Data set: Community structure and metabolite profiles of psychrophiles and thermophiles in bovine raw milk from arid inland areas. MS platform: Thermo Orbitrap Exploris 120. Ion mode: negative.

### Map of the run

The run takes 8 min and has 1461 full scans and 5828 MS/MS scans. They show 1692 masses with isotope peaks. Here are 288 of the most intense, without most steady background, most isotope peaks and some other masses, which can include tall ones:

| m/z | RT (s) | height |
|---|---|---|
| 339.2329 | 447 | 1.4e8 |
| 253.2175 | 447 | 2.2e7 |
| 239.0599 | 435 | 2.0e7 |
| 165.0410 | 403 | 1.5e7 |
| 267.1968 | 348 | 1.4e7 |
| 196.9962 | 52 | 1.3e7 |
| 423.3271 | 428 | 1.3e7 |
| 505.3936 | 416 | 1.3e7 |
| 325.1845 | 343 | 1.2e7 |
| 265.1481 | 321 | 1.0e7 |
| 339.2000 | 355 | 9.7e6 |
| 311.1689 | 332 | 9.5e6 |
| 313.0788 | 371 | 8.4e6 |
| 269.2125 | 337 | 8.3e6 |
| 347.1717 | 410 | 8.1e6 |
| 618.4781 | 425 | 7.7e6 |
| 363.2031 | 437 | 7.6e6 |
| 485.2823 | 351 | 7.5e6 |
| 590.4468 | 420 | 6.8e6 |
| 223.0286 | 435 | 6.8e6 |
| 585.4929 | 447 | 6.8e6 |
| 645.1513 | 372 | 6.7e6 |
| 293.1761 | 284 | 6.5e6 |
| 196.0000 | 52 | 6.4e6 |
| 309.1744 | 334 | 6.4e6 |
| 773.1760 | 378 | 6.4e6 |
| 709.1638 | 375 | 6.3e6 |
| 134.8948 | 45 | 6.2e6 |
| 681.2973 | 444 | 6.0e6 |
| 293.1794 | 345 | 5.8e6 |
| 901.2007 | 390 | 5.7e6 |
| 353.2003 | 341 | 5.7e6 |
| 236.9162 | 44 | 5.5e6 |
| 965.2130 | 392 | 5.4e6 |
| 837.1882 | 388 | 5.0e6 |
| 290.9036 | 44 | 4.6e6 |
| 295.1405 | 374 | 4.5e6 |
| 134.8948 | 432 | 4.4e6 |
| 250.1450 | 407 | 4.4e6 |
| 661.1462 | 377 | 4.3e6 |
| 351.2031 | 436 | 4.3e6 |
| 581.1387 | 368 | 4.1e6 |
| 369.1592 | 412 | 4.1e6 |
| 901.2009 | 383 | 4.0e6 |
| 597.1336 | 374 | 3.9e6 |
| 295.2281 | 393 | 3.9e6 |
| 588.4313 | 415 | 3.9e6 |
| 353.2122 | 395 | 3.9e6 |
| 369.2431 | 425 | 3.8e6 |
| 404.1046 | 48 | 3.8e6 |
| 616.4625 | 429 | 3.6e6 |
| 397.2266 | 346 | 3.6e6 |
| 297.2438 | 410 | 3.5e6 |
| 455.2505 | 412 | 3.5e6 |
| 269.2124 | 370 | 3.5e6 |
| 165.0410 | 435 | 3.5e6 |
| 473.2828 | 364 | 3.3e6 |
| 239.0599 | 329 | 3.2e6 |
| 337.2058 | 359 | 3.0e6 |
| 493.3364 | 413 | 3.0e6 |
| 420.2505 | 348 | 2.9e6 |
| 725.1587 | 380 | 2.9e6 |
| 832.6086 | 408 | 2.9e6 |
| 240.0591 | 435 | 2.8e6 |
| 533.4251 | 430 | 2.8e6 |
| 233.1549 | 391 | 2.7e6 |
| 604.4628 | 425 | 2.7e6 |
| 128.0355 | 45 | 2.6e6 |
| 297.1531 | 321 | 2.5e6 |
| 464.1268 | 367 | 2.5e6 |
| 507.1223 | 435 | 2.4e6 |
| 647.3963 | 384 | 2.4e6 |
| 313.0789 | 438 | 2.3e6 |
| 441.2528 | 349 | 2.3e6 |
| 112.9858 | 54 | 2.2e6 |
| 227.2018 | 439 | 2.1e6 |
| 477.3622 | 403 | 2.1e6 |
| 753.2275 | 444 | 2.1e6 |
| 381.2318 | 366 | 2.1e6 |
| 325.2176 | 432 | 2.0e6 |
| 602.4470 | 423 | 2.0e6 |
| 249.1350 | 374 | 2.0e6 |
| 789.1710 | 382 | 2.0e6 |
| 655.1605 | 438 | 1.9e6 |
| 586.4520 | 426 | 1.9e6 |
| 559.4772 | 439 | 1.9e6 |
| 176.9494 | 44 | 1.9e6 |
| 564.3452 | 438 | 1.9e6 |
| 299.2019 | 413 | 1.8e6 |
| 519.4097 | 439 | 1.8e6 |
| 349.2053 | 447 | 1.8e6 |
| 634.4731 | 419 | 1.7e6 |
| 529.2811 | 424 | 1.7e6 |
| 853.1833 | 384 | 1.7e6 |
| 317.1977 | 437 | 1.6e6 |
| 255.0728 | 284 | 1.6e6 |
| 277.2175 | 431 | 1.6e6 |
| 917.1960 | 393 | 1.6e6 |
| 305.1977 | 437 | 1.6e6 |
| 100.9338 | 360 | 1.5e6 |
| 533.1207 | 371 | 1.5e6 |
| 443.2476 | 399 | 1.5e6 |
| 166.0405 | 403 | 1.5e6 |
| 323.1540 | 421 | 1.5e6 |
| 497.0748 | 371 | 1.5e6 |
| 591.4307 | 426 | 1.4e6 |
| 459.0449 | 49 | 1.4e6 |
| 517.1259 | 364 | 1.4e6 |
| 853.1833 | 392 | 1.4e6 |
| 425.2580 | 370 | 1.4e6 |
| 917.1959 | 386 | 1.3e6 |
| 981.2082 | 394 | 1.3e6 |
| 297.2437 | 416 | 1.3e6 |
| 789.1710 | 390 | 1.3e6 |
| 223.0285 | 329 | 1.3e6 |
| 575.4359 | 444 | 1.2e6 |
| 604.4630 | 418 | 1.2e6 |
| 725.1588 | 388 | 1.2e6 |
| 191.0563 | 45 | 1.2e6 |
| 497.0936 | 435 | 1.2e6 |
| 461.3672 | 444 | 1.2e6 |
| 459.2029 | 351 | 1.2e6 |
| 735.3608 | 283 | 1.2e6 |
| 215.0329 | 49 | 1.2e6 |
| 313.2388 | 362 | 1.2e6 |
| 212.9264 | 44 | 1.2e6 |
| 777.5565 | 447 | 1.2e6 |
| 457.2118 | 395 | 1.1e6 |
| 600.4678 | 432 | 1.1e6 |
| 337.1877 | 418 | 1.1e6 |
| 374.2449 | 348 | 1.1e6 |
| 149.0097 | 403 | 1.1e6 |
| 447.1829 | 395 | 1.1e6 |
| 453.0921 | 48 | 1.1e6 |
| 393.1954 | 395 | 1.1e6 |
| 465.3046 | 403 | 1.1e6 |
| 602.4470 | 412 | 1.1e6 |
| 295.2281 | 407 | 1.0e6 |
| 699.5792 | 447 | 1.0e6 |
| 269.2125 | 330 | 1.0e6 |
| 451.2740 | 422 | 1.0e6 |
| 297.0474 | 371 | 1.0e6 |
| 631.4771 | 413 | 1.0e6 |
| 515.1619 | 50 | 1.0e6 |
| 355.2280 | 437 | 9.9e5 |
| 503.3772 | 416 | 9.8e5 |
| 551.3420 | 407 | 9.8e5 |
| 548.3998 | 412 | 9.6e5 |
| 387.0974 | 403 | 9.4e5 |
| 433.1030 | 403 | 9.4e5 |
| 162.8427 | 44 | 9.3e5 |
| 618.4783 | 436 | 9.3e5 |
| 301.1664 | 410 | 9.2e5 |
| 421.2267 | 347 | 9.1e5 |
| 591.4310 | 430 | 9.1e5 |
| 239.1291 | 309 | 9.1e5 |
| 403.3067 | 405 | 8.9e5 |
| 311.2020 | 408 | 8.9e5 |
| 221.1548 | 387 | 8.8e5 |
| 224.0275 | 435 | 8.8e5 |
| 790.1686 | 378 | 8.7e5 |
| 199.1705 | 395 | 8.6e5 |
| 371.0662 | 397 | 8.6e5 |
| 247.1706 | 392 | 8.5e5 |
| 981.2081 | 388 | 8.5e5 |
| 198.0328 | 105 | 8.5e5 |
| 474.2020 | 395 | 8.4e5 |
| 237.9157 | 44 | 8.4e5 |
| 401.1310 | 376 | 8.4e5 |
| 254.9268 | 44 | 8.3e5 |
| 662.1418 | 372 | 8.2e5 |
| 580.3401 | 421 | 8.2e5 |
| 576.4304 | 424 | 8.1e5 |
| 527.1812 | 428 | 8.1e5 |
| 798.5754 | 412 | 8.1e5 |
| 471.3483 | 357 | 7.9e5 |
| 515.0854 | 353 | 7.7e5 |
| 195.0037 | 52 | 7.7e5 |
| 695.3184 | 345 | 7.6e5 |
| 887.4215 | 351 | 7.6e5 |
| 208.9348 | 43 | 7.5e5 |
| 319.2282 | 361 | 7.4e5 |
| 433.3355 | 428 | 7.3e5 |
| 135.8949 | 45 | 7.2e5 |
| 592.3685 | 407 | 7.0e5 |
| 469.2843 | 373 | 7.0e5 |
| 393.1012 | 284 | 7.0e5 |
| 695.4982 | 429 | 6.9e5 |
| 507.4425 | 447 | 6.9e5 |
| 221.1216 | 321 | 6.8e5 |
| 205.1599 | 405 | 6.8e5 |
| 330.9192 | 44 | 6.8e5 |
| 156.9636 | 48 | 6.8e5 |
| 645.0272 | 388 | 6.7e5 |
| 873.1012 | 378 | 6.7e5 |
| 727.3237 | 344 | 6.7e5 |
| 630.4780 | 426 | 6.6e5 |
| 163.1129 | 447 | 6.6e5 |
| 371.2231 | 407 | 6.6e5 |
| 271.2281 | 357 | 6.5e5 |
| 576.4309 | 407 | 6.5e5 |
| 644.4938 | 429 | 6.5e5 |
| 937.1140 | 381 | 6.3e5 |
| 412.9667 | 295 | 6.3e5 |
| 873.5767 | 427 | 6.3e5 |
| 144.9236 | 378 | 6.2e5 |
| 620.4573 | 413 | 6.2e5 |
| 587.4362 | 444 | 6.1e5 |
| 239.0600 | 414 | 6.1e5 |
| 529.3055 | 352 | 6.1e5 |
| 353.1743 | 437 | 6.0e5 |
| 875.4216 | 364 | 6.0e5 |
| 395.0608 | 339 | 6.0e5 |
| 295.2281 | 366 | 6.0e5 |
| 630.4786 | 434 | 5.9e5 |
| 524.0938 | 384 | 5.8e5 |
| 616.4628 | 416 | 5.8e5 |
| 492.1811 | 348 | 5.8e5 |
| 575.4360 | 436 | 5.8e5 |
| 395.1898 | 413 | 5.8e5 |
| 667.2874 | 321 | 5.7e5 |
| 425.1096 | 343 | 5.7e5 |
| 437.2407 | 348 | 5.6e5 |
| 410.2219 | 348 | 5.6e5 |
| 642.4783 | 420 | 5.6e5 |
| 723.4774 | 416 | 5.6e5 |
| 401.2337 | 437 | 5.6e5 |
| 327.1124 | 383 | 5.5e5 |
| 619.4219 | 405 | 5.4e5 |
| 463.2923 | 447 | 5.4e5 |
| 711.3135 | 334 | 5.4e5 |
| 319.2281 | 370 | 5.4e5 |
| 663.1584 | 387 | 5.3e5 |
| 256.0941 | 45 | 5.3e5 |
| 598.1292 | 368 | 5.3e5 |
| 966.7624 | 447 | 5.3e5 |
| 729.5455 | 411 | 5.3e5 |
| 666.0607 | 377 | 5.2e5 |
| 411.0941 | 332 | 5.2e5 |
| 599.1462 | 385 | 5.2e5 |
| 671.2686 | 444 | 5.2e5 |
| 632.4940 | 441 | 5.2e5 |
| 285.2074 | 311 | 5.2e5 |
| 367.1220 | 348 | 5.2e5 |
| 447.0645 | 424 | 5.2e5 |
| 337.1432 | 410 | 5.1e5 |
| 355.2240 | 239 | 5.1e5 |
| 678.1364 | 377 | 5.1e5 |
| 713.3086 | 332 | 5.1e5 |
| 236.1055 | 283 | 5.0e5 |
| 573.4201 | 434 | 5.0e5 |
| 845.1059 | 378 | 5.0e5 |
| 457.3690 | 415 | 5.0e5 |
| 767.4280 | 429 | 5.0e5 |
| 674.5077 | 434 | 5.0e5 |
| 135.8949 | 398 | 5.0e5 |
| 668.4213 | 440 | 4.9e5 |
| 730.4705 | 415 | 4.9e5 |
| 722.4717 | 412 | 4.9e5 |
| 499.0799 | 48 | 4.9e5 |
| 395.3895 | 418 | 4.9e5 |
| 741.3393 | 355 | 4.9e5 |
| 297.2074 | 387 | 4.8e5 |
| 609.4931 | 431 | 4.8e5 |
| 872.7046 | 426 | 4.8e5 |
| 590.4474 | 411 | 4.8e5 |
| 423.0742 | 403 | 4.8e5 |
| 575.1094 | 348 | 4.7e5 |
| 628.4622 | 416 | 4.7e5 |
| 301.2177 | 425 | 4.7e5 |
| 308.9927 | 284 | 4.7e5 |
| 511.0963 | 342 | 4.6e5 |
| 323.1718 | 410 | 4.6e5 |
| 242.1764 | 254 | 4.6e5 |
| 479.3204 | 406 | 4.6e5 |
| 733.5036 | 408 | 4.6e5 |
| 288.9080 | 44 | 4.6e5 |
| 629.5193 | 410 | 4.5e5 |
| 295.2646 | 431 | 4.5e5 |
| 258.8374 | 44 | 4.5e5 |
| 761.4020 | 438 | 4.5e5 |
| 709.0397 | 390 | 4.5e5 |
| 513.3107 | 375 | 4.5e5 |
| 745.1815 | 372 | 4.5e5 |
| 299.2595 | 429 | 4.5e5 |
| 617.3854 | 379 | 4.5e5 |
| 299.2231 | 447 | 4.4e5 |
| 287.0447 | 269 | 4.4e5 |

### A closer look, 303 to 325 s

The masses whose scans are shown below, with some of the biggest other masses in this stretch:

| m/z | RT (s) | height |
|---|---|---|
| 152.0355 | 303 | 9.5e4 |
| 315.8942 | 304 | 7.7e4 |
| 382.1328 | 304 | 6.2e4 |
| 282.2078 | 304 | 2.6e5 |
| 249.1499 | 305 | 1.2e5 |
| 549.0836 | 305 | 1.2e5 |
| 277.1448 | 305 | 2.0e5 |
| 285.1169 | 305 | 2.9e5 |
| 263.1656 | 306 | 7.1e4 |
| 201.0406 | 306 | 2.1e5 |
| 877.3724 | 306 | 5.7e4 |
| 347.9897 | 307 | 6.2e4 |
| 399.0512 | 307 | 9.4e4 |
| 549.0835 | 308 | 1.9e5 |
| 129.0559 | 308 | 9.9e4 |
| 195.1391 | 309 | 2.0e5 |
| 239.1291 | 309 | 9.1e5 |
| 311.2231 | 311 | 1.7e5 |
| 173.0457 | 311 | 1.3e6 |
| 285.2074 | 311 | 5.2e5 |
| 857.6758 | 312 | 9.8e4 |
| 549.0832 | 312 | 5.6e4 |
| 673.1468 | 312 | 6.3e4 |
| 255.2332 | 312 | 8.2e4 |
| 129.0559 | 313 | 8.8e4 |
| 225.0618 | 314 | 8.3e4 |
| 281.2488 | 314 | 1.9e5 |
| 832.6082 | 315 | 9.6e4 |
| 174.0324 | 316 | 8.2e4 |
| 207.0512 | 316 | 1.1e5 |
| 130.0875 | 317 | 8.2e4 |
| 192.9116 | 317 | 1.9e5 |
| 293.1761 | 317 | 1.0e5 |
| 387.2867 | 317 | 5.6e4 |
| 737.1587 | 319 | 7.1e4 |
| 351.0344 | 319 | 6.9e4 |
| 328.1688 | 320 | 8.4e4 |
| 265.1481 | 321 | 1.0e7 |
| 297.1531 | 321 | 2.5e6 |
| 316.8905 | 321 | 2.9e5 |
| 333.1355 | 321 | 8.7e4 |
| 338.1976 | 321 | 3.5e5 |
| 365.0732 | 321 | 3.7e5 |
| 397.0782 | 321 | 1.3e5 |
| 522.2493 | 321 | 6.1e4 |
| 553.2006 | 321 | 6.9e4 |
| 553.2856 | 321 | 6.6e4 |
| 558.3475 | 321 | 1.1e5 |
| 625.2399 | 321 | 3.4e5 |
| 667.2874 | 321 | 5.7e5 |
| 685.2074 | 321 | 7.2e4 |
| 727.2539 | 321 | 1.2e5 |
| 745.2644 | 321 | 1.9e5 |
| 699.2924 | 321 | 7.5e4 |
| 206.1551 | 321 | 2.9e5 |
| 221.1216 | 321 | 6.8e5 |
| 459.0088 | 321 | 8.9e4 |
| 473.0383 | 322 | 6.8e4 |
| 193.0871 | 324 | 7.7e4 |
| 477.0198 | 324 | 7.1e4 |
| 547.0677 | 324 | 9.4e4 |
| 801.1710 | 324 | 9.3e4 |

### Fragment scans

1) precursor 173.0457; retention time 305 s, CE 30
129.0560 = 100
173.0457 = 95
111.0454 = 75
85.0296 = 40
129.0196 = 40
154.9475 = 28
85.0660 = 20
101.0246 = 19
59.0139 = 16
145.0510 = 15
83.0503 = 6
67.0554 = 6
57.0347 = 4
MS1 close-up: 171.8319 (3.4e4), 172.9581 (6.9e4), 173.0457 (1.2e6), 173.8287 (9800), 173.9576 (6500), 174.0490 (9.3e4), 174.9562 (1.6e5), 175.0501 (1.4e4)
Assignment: C7H9O5-; most likely C7H10O5 as [M-H]-. No structure assigned.
Annotated peaks: 173.0457 C7H9O5- precursor; 145.0510 C6H9O4- (CO lost); 129.0560 C6H9O3- (CO2 lost); 129.0196 C5H5O4- (C2H4O lost); 111.0454 C6H7O2- (CH2O3 lost); 101.0246 C4H5O3- (C3H4O2 lost); 85.0660 C5H9O- (C2O4 lost); 85.0296 C4H5O2- (C3H4O3 lost); 83.0503 C5H7O- (C2H2O4 lost); 67.0554 C5H7- (C2H2O5 lost); 59.0139 C2H3O2- (C5H6O3 lost); 57.0347 C3H5O- (C4H4O4 lost)
Candidates for C7H10O5 [M-H]-, with the chance of each: 2-Oxoheptanedioic acid, O=C(O)CCCCC(=O)C(=O)O (30%); C=C(C(=O)O)C(O)CCC(=O)O (in silico) (5%); 2-(2-oxoethyl)pentanedioic acid, O=CCC(CCC(=O)O)C(=O)O (4%); O=C(O)CCC1OC(=O)CC1O (in silico) (3%); something else (58%)

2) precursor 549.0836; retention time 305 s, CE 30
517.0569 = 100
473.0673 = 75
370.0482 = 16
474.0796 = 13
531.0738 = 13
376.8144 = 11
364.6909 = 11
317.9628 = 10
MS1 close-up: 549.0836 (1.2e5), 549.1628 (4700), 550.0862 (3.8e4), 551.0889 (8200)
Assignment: C31H17O10-; most likely C31H18O10 as [M-H]-. No structure assigned.

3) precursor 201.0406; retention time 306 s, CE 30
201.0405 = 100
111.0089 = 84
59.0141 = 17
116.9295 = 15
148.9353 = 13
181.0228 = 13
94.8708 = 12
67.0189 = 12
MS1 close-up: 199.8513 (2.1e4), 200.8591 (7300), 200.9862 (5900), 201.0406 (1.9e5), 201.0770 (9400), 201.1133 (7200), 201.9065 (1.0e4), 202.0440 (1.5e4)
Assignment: Composition C8H9O6-; not identified further.
Annotated peaks: 201.0405 C8H9O6- precursor; 111.0089 C5H3O3- (C3H6O3 lost); 67.0189 C4H3O- (C4H6O5 lost); 59.0141 C2H3O2- (C6H6O4 lost)

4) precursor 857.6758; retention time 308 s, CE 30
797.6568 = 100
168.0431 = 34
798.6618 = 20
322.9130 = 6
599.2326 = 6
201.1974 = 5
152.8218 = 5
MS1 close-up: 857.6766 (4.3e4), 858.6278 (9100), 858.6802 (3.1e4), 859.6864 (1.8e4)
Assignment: [M+HCOO]- of SM 42:2;O2, C47H93N2O6P (rule-based lipid annotation). Sum composition; the individual chains are not resolved.
Annotated peaks: 797.6568 C46H90N2O6P- (C2H4O2 lost); 201.1974 C11H25N2O-; 168.0431 C4H11NO4P-

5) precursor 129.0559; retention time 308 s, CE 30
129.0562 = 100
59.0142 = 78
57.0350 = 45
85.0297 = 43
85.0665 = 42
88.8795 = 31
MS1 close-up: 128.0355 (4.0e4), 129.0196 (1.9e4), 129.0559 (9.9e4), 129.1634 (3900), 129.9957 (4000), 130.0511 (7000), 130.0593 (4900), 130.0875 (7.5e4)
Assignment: Composition C6H9O3-; not identified further.
Annotated peaks: 129.0562 C6H9O3- precursor; 85.0665 C5H9O- (CO2 lost); 85.0297 C4H5O2- (C2H4O lost); 59.0142 C2H3O2- (C4H6O lost); 57.0350 C3H5O- (C3H4O2 lost)

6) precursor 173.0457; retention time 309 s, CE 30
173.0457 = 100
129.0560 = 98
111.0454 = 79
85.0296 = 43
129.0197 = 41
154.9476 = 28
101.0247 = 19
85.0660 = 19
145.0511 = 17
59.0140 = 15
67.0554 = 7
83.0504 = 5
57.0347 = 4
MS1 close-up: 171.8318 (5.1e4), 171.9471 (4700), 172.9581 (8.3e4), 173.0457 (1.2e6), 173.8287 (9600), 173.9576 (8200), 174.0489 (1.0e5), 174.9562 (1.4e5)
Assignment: C7H9O5-; most likely C7H10O5 as [M-H]-. No structure assigned.
Annotated peaks: 173.0457 C7H9O5- precursor; 145.0511 C6H9O4- (CO lost); 129.0560 C6H9O3- (CO2 lost); 129.0197 C5H5O4- (C2H4O lost); 111.0454 C6H7O2- (CH2O3 lost); 101.0247 C4H5O3- (C3H4O2 lost); 85.0660 C5H9O- (C2O4 lost); 85.0296 C4H5O2- (C3H4O3 lost); 83.0504 C5H7O- (C2H2O4 lost); 67.0554 C5H7- (C2H2O5 lost); 59.0140 C2H3O2- (C5H6O3 lost); 57.0347 C3H5O- (C4H4O4 lost)
Candidates for C7H10O5 [M-H]-, with the chance of each: 2-Oxoheptanedioic acid, O=C(O)CCCCC(=O)C(=O)O (30%); C=C(C(=O)O)C(O)CCC(=O)O (in silico) (5%); 2-(2-oxoethyl)pentanedioic acid, O=CCC(CCC(=O)O)C(=O)O (4%); O=C(O)CCC1OC(=O)CC1O (in silico) (3%); something else (58%)

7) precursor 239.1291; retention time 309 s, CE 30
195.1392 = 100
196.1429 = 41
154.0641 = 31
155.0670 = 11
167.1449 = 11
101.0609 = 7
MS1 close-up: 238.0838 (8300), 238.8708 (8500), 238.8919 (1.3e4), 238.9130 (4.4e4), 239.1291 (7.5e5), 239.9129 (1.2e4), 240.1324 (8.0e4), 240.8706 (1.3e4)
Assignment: C13H19O4-; most likely C13H20O4 as [M-H]-. No structure assigned.
Annotated peaks: 195.1392 C12H19O2- (CO2 lost); 167.1449 C11H19O- (C2O3 lost); 154.0641 C8H10O3-•; 101.0609 C5H9O2- (C8H10O2 lost)
Candidates for C13H20O4 [M-H]-, with the chance of each: CC(C)CC(=O)C1=C(O)C(CC(C)C)OC1=O (7%); CC(C)(C)C(=O)C1(O)OC(=O)C=C1C(C)(C)C (in silico) (7%); something else (86%)

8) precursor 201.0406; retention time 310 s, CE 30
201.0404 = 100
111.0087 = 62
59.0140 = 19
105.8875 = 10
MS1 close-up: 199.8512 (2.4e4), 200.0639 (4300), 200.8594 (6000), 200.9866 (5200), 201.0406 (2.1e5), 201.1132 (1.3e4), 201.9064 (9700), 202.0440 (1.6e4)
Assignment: Composition C8H9O6-; not identified further.
Annotated peaks: 201.0404 C8H9O6- precursor; 111.0087 C5H3O3- (C3H6O3 lost); 59.0140 C2H3O2- (C6H6O4 lost)
Candidates for C8H10O6 [M-H]-, with the chance of each: 2-(1,2-dihydroxypropyl)-1,3-dioxepine-4,7-dione, CC(O)C(O)C1OC(=O)C=CC(=O)O1 (28%); [5-(2-hydroxyethyl)-2-oxo-1,3-dioxol-4-yl]methyl acetate, CC(=O)OCc1oc(=O)oc1CCO (16%); 2-[2-(2-ethoxy-2-oxoethyl)-3-oxooxiran-2-yl]acetic acid, CCOC(=O)CC1(CC(=O)O)OC1=O (14%); something else (42%)

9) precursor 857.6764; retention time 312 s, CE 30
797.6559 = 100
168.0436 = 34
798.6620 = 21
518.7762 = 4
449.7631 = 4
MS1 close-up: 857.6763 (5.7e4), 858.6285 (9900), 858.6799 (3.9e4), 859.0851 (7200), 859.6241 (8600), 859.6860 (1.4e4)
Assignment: [M+HCOO]- of SM 42:2;O2, C47H93N2O6P (rule-based lipid annotation). Only the total of carbons and double bonds is known.
Annotated peaks: 797.6559 C46H90N2O6P- (C2H4O2 lost); 168.0436 C4H11NO4P-

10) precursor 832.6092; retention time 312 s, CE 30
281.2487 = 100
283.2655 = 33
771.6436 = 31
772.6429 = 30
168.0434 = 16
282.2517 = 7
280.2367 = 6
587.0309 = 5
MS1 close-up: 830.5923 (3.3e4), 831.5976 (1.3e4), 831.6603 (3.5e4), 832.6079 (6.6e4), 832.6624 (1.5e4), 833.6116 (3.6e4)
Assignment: [M+HCOO]- of PC 36:1, C44H86NO8P.
Annotated peaks: 283.2655 C18H35O2-; 281.2487 C18H33O2-; 168.0434 C4H11NO4P-

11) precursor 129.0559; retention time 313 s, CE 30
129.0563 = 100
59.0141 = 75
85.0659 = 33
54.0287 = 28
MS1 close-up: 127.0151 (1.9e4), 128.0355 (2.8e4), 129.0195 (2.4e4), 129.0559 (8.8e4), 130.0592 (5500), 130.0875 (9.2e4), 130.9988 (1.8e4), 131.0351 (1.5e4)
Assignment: Composition C6H9O3-; not identified further.
Annotated peaks: 129.0563 C6H9O3- precursor; 85.0659 C5H9O- (CO2 lost); 59.0141 C2H3O2- (C4H6O lost)

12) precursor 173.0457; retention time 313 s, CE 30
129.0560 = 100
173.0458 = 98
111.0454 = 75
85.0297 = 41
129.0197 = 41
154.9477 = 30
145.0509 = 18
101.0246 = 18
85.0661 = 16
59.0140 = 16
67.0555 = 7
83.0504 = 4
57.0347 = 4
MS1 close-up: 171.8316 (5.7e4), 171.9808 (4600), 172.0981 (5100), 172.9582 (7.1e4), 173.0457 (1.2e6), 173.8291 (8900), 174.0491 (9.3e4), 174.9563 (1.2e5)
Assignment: C7H9O5-; most likely C7H10O5 as [M-H]-. No structure assigned.
Annotated peaks: 173.0458 C7H9O5- precursor; 145.0509 C6H9O4- (CO lost); 129.0560 C6H9O3- (CO2 lost); 129.0197 C5H5O4- (C2H4O lost); 111.0454 C6H7O2- (CH2O3 lost); 101.0246 C4H5O3- (C3H4O2 lost); 85.0661 C5H9O- (C2O4 lost); 85.0297 C4H5O2- (C3H4O3 lost); 83.0504 C5H7O- (C2H2O4 lost); 67.0555 C5H7- (C2H2O5 lost); 59.0140 C2H3O2- (C5H6O3 lost); 57.0347 C3H5O- (C4H4O4 lost)
Candidates for C7H10O5 [M-H]-, with the chance of each: 2-Oxoheptanedioic acid, O=C(O)CCCCC(=O)C(=O)O (30%); C=C(C(=O)O)C(O)CCC(=O)O (in silico) (5%); 2-(2-oxoethyl)pentanedioic acid, O=CCC(CCC(=O)O)C(=O)O (4%); O=C(O)CCC1OC(=O)CC1O (in silico) (3%); something else (58%)

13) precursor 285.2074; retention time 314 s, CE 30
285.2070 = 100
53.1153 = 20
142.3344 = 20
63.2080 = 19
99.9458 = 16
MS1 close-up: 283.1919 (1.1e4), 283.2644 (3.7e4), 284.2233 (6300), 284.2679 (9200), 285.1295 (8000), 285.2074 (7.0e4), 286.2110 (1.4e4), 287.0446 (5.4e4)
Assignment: Composition C16H29O4-; not identified further. This scan alone may not settle the call.

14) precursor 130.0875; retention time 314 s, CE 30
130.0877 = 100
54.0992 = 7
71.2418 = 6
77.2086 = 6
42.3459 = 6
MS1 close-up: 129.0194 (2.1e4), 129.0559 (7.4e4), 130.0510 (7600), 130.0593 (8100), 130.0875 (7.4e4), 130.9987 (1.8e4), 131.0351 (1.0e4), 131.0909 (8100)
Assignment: Composition C6H12NO2-; not identified further. This scan alone may not settle the call.

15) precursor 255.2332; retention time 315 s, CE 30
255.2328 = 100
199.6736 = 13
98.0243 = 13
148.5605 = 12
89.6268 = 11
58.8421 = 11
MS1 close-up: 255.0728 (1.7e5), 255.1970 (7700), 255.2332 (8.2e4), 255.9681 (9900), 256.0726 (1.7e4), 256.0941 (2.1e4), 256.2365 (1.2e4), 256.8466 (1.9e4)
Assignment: Ion formula probably C16H31O2-. This scan alone may not settle the call. The spectrum may be mixed.

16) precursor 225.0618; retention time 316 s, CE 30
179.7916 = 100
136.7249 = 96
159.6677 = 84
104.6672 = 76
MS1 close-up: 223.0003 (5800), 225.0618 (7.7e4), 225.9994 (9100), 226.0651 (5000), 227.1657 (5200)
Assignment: Composition C7H13O8-; not identified further. This scan alone may not settle the call. Some main peaks are unassigned, so the spectrum may be mixed.

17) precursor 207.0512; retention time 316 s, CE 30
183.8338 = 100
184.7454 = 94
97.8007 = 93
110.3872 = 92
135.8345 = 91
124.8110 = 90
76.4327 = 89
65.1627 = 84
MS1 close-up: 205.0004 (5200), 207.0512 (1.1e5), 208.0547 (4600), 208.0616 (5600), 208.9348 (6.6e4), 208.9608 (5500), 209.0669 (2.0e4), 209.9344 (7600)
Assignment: Composition C7H11O7-; not identified further. This scan alone may not settle the call. Some main peaks are unassigned, so the spectrum may be mixed.

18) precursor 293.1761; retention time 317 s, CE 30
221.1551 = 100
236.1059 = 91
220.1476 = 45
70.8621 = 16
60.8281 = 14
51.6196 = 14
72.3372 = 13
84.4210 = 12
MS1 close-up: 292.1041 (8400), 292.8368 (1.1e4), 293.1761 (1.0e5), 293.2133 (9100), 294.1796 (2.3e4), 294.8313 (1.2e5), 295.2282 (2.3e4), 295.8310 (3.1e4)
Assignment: C17H25O4-; most likely C17H26O4 as [M-H]-. No structure assigned.
Annotated peaks: 236.1059 C13H16O4-•; 221.1551 C14H21O2- (C3H4O2 lost); 220.1476 C14H20O2-•
Candidates for C17H26O4 [M-H]-, with the chance of each: CC(C)(C)C1=CC(O)(CCC(=O)O)C=C(C(C)(C)C)C1=O (37%); CCOC(=O)C1=CC(O)(C(C)(C)C)C(=O)C(C(C)(C)C)=C1 (4%); (3,5-ditert-butyl-4-hydroxyphenyl) 3-hydroxypropanoate, CC(C)(C)c1cc(OC(=O)CCO)cc(C(C)(C)C)c1O (4%); something else (55%)

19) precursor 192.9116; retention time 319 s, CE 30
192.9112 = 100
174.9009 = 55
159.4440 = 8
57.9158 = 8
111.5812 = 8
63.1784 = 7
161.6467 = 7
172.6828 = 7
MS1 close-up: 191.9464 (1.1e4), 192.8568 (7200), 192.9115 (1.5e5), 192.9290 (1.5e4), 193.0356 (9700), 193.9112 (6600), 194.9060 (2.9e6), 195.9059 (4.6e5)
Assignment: Reads as inorganic or metal-containing ion. This scan alone may not settle the call.

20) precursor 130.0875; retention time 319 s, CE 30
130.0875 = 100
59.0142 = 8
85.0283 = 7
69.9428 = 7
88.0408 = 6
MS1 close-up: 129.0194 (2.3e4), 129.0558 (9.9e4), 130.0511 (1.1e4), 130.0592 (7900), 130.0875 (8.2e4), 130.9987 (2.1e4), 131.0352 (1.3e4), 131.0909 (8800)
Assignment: C6H12NO2-; most likely C6H13NO2 as [M-H]-. No structure assigned.
Annotated peaks: 130.0875 C6H12NO2- precursor; 88.0408 C3H6NO2- (C3H6 lost); 59.0142 C2H3O2- (C4H9N lost)

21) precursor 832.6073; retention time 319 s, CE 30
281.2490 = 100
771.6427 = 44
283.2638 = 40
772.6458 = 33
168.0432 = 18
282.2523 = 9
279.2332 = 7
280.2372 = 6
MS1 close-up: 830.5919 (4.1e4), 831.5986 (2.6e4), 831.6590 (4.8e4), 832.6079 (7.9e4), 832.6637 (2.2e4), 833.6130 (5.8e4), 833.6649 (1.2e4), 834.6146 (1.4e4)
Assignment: [M+HCOO]- of PC 36:1, C44H86NO8P.
Annotated peaks: 283.2638 C18H35O2-; 281.2490 C18H33O2-; 279.2332 C18H31O2-; 168.0432 C4H11NO4P-

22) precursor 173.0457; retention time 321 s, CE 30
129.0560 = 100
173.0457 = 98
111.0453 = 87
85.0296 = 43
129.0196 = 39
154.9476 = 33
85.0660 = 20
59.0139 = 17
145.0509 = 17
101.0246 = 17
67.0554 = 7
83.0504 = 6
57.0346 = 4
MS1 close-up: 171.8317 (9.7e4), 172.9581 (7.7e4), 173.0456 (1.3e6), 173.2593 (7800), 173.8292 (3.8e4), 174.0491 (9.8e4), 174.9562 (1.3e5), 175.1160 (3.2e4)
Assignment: Composition C7H9O5-; not identified further.
Annotated peaks: 173.0457 C7H9O5- precursor; 145.0509 C6H9O4- (CO lost); 129.0560 C6H9O3- (CO2 lost); 129.0196 C5H5O4- (C2H4O lost); 111.0453 C6H7O2- (CH2O3 lost); 101.0246 C4H5O3- (C3H4O2 lost); 85.0660 C5H9O- (C2O4 lost); 85.0296 C4H5O2- (C3H4O3 lost); 83.0504 C5H7O- (C2H2O4 lost); 67.0554 C5H7- (C2H2O5 lost); 59.0139 C2H3O2- (C5H6O3 lost); 57.0346 C3H5O- (C4H4O4 lost)

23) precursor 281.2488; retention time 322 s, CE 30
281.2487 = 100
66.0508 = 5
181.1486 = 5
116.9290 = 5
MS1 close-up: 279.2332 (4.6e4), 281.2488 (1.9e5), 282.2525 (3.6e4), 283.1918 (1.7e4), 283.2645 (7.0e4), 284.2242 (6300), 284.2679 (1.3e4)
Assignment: Ion formula probably C18H33O2-. May be an in-source fragment.

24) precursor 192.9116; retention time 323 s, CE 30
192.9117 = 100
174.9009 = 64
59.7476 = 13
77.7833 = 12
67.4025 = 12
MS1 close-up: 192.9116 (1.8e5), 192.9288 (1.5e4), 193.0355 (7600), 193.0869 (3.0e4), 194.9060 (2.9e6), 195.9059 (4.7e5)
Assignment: Reads as inorganic or metal-containing ion. This scan alone may not settle the call.

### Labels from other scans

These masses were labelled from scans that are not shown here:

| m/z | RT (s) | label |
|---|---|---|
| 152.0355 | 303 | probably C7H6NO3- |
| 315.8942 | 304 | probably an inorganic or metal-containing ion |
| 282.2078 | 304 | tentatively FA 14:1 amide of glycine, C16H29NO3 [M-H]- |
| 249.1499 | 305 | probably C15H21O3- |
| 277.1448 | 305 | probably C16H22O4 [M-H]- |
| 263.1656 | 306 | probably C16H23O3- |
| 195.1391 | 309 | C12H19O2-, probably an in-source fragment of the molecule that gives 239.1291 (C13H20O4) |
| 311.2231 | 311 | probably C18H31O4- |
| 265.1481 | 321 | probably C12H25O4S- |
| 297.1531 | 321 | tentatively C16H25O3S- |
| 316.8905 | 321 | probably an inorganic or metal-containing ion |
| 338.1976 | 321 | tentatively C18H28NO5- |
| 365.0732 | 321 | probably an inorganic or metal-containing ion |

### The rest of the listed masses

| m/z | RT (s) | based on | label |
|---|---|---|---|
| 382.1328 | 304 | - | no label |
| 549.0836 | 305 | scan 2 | probably C31H18O10 [M-H]- |
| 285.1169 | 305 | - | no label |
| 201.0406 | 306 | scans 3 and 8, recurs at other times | C8H9O6- (perhaps background, or a peak's tail) |
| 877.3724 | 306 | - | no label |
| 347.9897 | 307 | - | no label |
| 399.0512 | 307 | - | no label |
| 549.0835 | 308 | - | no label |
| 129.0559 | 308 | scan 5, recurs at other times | C6H9O3- (perhaps background, or a peak's tail) |
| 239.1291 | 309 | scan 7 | probably C13H20O4 [M-H]- |
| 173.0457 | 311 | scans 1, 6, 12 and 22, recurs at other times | probably C7H10O5 [M-H]- (perhaps background, or a peak's tail) |
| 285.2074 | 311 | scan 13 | probably C16H29O4- |
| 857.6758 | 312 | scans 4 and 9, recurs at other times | SM 42:2;O2, C47H93N2O6P [M+HCOO]- (perhaps background, or a peak's tail) |
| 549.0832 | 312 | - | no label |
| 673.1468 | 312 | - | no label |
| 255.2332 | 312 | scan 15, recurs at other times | tentatively C16H31O2- (the spectrum may be mixed) (perhaps background, or a peak's tail) |
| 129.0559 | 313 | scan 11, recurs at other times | C6H9O3- (perhaps background, or a peak's tail) |
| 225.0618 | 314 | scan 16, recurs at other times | probably C7H13O8- (the spectrum may be mixed) (perhaps background, or a peak's tail) |
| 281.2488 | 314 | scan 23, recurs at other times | tentatively C18H33O2- (perhaps background, or a peak's tail) |
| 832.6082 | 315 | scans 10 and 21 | PC 36:1, C44H86NO8P [M+HCOO]- |
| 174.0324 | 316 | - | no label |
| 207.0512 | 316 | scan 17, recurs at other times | probably C7H11O7- (the spectrum may be mixed) (perhaps background, or a peak's tail) |
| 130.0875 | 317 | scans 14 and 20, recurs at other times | probably C6H13NO2 [M-H]- (perhaps background, or a peak's tail) |
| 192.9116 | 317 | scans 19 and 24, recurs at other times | probably an inorganic or metal-containing ion (perhaps background, or a peak's tail) |
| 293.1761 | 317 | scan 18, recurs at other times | probably C17H26O4 [M-H]- (perhaps background, or a peak's tail) |
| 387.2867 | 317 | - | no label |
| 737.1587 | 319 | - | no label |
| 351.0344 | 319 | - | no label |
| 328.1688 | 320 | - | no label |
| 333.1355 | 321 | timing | probably [M-H+HCOONa]- of the molecule that gives 265.1481 (C12H26O4S) |
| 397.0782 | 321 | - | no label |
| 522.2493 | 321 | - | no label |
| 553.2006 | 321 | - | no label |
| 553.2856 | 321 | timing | probably [2M+Na-2H]- of the molecule that gives 265.1481 (C12H26O4S) |
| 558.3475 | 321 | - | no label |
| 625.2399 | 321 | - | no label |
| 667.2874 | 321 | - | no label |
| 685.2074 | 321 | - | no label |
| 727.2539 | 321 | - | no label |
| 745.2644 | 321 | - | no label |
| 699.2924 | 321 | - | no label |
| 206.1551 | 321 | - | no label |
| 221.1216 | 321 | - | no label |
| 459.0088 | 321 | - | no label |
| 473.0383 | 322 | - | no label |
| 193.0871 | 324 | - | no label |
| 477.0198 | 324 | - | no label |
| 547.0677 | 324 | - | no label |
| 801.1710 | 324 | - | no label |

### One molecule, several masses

- At 309 s, 2 masses probably come from one molecule, C13H20O4: 239.1291 [M-H]- and 195.1391 fragment.
- At 321 s, 3 masses probably come from one molecule, C12H26O4S: 265.1481 [M-H]-, 333.1355 [M-H+HCOONa]- and 553.2856 [2M+Na-2H]-.